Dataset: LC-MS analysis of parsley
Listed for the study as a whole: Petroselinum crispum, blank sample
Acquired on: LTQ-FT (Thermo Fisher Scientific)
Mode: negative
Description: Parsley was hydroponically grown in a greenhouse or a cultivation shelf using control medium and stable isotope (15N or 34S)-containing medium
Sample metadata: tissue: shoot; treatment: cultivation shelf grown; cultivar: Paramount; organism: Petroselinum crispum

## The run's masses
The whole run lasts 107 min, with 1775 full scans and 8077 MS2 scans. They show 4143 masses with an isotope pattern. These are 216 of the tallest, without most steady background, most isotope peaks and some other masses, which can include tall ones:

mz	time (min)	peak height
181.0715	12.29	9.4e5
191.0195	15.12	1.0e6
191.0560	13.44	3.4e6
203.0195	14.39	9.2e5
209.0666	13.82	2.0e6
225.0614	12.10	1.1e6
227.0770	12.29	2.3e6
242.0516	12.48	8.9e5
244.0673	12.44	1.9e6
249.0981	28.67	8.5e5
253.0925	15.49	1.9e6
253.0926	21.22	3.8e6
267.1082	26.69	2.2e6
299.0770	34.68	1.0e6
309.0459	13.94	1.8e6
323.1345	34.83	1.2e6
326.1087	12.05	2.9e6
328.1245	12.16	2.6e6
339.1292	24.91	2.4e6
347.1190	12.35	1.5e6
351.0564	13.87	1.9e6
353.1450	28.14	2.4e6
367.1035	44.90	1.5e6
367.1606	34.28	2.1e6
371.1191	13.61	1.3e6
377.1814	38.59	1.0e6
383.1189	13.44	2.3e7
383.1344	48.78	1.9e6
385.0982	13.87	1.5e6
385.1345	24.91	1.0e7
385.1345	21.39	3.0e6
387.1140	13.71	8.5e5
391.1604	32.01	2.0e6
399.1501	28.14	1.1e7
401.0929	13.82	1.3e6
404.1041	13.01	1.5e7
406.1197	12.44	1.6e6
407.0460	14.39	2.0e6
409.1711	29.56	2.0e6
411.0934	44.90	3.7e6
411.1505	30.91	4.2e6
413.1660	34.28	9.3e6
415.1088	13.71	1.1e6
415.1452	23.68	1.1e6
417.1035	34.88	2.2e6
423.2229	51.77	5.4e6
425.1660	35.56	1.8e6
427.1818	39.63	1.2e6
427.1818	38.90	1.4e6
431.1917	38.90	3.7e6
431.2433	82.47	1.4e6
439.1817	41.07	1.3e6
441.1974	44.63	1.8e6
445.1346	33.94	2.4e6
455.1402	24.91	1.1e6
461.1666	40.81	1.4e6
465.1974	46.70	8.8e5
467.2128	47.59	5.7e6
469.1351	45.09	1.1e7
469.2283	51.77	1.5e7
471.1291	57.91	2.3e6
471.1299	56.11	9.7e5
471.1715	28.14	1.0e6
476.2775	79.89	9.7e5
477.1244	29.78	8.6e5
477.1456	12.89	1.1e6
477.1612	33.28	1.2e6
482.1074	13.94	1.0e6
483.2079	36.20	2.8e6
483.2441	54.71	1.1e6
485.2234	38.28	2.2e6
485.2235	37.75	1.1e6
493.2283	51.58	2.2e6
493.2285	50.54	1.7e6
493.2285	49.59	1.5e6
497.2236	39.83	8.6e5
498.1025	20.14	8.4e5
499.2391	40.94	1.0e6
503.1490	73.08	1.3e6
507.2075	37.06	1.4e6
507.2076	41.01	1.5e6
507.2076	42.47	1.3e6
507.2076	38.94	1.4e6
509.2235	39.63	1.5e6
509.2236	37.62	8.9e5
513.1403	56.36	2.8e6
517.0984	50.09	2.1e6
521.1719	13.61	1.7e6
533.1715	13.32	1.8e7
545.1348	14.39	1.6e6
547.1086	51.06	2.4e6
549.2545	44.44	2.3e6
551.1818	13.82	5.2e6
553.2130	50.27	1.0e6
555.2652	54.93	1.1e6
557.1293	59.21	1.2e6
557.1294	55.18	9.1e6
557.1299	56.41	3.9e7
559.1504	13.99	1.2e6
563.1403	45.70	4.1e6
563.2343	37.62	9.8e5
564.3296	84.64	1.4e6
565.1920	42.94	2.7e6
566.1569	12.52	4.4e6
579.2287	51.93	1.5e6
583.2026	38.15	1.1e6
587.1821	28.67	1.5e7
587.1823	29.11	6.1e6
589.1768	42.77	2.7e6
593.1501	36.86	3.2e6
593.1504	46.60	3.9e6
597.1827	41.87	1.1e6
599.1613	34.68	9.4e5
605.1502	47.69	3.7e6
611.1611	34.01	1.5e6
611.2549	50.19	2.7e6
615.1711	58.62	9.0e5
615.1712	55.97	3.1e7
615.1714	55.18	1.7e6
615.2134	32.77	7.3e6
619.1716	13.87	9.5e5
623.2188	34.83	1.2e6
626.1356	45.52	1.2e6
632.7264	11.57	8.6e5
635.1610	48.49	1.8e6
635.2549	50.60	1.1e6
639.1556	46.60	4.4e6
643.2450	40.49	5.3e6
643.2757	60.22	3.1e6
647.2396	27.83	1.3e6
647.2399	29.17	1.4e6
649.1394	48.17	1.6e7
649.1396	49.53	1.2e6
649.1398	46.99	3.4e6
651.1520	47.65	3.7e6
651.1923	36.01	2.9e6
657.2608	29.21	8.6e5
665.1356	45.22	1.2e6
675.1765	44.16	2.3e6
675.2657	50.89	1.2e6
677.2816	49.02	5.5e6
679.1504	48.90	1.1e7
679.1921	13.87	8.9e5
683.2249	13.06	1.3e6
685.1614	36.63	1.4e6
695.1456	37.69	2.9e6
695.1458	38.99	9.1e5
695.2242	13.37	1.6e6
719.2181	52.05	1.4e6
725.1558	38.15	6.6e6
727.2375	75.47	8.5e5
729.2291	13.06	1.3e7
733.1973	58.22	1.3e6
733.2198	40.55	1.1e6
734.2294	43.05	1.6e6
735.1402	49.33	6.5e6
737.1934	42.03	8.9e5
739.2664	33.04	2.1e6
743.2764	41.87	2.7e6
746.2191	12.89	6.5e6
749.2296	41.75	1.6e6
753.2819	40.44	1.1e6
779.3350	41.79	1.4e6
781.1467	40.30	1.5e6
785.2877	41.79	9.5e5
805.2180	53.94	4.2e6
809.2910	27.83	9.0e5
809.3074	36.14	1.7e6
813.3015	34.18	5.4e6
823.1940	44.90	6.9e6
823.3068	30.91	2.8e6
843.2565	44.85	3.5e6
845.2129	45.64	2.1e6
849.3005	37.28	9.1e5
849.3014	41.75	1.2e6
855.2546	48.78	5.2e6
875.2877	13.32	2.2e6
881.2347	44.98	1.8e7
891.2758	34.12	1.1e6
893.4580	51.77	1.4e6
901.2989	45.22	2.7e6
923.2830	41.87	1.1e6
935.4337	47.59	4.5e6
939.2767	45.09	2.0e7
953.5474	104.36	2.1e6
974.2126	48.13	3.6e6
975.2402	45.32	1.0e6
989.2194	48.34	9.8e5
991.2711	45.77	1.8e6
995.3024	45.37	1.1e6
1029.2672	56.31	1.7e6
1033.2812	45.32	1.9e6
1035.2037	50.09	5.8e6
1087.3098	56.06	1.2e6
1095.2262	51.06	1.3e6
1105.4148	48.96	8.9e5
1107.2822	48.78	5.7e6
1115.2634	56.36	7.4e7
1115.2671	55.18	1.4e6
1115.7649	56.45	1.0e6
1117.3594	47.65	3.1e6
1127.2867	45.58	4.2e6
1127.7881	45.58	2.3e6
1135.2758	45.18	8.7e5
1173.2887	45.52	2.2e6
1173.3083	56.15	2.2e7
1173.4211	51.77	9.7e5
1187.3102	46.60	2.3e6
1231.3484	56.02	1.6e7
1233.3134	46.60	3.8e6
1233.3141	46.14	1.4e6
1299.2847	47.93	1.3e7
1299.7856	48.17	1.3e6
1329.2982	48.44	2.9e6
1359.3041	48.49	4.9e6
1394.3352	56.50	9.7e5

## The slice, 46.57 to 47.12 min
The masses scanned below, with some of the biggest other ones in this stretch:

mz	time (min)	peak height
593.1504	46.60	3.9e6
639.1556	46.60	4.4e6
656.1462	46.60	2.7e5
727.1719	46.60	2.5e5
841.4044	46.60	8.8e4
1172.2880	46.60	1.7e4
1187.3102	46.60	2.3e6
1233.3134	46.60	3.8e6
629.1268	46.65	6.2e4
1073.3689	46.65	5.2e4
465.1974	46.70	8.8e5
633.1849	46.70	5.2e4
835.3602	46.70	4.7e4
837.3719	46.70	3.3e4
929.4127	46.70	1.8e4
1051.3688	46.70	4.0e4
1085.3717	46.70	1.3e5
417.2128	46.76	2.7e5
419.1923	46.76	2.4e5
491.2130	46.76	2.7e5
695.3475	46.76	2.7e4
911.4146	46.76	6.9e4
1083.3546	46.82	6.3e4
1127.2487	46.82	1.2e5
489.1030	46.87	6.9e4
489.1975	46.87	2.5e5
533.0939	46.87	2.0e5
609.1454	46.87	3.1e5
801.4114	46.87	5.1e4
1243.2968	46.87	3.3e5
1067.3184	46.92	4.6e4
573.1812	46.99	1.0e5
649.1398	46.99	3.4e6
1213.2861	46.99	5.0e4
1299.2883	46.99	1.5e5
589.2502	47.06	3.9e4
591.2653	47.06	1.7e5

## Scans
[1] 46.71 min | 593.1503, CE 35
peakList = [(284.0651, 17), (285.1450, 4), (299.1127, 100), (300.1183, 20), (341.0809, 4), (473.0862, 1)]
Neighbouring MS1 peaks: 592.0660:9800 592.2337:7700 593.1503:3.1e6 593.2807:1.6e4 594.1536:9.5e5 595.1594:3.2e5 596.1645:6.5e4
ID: Tentative composition C27H29O15-. Another ion of the same compound would help confirm this. Estimated probability 0.65.
Fragment ions: 299.1127 C14H19O7-

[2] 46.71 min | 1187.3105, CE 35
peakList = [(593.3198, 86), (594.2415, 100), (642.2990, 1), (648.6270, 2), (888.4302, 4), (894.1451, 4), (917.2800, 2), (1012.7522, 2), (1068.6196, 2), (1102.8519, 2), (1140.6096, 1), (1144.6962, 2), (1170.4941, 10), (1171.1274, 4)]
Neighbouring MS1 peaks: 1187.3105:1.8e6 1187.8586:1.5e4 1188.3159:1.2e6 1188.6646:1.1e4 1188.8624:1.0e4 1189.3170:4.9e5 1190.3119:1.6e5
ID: Tentative composition C54H59O30-. Another ion of the same compound would help confirm this. Some main peaks are unassigned, so the spectrum may be mixed.

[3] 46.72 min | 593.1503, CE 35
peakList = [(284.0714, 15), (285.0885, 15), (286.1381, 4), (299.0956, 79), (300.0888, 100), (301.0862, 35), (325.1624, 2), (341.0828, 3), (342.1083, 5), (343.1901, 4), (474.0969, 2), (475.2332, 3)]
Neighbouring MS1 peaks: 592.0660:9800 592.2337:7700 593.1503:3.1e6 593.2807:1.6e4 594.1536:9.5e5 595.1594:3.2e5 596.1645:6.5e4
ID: Ion formula C27H29O15-; adduct and structure open. This scan alone may not settle the call.

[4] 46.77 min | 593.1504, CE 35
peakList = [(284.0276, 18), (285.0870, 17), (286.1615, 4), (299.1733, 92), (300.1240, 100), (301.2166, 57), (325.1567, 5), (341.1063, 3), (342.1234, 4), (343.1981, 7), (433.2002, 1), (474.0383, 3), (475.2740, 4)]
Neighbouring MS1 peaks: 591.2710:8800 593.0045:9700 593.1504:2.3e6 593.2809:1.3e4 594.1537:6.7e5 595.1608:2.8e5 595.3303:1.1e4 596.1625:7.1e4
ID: Ion formula C27H29O15-; adduct and structure open. This scan alone may not settle the call.

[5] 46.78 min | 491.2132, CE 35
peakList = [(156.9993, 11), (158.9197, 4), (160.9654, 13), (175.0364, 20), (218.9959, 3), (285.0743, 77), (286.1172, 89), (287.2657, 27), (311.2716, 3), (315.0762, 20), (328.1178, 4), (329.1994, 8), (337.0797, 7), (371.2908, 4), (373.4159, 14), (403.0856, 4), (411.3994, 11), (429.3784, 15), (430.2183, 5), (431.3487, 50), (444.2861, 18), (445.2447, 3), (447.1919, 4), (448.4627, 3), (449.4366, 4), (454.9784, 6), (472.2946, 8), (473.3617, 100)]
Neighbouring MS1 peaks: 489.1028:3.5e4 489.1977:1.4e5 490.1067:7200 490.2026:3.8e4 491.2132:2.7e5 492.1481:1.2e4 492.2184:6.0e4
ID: Tentative composition C22H35O12-. This scan alone may not settle the call. Some main peaks are unassigned, so the spectrum may be mixed.

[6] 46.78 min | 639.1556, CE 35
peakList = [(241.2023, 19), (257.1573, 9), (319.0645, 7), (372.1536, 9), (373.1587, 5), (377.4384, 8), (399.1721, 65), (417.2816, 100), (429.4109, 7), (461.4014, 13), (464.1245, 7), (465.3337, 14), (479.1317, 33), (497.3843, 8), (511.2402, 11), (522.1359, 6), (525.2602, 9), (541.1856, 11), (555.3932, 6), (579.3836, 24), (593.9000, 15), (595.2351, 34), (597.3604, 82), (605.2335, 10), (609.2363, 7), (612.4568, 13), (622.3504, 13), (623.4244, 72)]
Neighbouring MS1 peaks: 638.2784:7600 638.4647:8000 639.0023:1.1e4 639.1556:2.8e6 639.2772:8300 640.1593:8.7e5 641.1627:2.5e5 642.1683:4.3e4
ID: Elutes with scan 1, and together they fit one molecule, C27H30O15, as [M-H]- there and [M+HCOO]- here. So this ion is probably C28H31O17-.

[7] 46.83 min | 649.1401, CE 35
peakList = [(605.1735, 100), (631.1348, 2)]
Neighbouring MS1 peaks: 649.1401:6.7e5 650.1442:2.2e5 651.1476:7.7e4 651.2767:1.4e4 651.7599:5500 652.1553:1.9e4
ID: Tentative composition C29H29O17-. This scan alone may not settle the call. Some main peaks are unassigned, so the spectrum may be mixed.

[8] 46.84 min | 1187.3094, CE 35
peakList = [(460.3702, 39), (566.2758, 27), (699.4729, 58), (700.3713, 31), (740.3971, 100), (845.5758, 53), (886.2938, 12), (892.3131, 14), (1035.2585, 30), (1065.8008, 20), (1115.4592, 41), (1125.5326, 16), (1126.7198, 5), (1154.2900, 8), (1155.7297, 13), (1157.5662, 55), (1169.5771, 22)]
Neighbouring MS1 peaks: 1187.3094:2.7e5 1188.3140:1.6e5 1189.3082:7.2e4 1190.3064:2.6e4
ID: Tentative composition C54H59O30-. Some main peaks are unassigned, so the spectrum may be mixed.

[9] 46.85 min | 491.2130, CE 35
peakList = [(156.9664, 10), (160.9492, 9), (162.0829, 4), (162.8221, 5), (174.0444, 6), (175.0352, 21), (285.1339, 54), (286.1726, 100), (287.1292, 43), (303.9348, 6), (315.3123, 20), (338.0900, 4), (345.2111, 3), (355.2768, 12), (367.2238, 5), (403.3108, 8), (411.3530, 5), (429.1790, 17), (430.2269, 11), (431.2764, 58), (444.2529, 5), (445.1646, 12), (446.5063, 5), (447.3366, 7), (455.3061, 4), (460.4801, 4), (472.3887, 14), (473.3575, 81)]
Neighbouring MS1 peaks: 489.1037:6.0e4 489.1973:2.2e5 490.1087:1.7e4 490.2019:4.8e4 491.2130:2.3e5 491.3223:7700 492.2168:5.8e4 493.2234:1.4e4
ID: Tentative composition C22H35O12-. This scan alone may not settle the call. Some main peaks are unassigned, so the spectrum may be mixed.

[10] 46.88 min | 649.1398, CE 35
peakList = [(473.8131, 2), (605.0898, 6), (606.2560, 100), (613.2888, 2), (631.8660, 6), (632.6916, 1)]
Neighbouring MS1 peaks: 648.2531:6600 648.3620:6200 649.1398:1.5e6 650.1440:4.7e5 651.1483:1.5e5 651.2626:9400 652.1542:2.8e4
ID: Tentative composition C29H29O17-. This scan alone may not settle the call. Some main peaks are unassigned, so the spectrum may be mixed.

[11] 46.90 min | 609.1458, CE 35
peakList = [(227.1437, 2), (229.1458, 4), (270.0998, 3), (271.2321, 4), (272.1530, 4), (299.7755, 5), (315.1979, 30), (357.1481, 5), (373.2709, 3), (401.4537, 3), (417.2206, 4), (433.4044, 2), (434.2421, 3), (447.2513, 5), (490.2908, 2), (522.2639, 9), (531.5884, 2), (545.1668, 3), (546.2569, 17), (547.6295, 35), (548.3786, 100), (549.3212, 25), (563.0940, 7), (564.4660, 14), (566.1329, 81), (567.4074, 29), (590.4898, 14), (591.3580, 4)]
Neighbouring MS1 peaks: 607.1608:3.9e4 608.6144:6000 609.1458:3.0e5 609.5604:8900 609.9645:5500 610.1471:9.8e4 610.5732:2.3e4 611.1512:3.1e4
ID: Tentative composition C27H29O16-. Some main peaks are unassigned, so the spectrum may be mixed.

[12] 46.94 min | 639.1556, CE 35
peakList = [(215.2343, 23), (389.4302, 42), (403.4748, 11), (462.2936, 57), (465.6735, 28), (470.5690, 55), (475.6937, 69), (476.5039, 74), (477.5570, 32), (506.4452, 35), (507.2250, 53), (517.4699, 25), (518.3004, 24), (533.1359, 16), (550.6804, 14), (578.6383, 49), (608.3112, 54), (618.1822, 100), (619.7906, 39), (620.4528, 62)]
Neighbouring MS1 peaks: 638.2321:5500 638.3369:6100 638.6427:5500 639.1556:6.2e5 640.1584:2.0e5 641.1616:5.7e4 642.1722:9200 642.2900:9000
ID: This mass peaks at the same time as that of scan 1, and the two masses fit one molecule, C27H30O15, as [M-H]- there and [M+HCOO]- here. So this ion is probably C28H31O17-.

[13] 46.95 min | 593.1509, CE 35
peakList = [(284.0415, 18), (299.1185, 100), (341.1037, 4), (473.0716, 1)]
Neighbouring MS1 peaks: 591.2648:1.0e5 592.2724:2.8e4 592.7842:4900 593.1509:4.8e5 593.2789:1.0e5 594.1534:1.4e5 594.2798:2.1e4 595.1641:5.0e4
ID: Ion formula C27H29O15-; adduct and structure open. This scan alone may not settle the call. Some main peaks are unassigned, so the spectrum may be mixed.

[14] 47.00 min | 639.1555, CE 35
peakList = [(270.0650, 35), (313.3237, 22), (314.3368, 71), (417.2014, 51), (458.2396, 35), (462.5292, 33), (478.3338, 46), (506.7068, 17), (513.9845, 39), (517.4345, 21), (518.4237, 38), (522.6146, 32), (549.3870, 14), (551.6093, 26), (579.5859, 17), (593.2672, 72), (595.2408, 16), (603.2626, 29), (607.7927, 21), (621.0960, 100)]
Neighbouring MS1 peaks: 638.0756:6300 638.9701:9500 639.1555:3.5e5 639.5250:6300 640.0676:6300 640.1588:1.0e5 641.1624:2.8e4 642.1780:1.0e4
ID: This mass peaks at the same time as that of scan 1, and the two masses fit one molecule, C27H30O15, as [M-H]- there and [M+HCOO]- here. The ion is then C28H31O17-.

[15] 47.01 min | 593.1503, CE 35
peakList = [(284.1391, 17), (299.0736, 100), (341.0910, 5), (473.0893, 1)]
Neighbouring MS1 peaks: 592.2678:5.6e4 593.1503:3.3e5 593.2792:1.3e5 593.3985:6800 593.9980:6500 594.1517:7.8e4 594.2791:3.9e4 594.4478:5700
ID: Ion formula C27H29O15-; adduct and structure open. This scan alone may not settle the call.

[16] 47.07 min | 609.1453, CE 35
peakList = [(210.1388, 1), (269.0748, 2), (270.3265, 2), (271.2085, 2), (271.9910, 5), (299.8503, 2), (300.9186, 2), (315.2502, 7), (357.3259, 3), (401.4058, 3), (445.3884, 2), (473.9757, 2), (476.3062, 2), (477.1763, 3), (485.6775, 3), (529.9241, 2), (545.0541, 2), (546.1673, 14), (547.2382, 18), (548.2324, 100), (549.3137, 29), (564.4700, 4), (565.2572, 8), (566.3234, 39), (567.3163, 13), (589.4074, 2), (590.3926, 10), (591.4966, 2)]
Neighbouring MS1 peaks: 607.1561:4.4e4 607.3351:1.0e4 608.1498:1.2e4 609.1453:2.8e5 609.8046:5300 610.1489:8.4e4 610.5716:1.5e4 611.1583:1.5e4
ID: Tentative composition C27H29O16-. Some main peaks are unassigned, so the spectrum may be mixed.

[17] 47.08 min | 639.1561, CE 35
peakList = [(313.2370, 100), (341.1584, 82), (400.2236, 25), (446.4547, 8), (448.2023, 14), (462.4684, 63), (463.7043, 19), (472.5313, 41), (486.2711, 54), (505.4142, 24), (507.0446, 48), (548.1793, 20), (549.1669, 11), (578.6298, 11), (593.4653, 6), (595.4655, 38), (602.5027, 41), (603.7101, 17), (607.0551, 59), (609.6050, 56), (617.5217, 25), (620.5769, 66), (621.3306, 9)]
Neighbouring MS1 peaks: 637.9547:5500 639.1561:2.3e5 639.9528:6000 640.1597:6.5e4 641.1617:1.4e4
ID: This mass peaks at the same time as that of scan 1, and together they fit one molecule, C27H30O15, as [M-H]- there and [M+HCOO]- here. The ion is then C28H31O17-.

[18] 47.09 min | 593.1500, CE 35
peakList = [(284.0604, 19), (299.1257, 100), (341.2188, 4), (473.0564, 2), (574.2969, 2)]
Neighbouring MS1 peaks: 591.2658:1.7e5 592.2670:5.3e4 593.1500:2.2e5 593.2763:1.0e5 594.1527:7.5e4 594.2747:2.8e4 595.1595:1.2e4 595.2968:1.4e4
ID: Ion formula C27H29O15-; adduct and structure open. This scan alone may not settle the call. Some main peaks are unassigned, so the spectrum may be mixed.

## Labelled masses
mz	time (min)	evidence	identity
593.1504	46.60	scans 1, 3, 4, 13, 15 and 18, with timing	probably [M-H]- of the molecule that gives 639.1556 (C27H30O15)
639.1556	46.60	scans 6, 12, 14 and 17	probably C28H31O17- (the spectrum may be mixed), which with 593.1504, 629.1268 and 656.1462 fits [M+HCOO]- of C27H30O15
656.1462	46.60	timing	probably [M+NO3]- of the molecule that gives 639.1556 (C27H30O15)
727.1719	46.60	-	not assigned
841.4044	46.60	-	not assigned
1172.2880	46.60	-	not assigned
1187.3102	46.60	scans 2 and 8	tentatively C54H59O30- (the spectrum may be mixed)
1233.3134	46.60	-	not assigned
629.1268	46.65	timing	probably [M+Cl]- of the molecule that gives 639.1556 (C27H30O15)
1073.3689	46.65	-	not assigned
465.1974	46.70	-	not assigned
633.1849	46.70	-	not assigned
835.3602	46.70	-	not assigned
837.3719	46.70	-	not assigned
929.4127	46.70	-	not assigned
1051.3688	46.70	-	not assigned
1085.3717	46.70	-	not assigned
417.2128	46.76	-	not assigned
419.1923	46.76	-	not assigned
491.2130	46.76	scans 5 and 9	tentatively C22H35O12- (the spectrum may be mixed)
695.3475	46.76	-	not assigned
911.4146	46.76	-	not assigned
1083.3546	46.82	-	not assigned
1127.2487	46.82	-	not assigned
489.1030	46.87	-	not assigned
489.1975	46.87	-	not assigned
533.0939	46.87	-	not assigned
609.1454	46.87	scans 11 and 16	tentatively C27H29O16- (the spectrum may be mixed)
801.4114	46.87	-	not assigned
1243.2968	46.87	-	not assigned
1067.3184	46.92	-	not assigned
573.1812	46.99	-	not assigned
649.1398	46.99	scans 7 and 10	tentatively C29H29O17- (the spectrum may be mixed)
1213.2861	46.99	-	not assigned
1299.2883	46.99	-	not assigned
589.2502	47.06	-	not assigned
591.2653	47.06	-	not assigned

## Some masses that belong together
- At 46.60 min, 4 masses probably come from one molecule, C27H30O15: 639.1556 [M+HCOO]-, 593.1504 [M-H]-, 629.1268 [M+Cl]- and 656.1462 [M+NO3]-.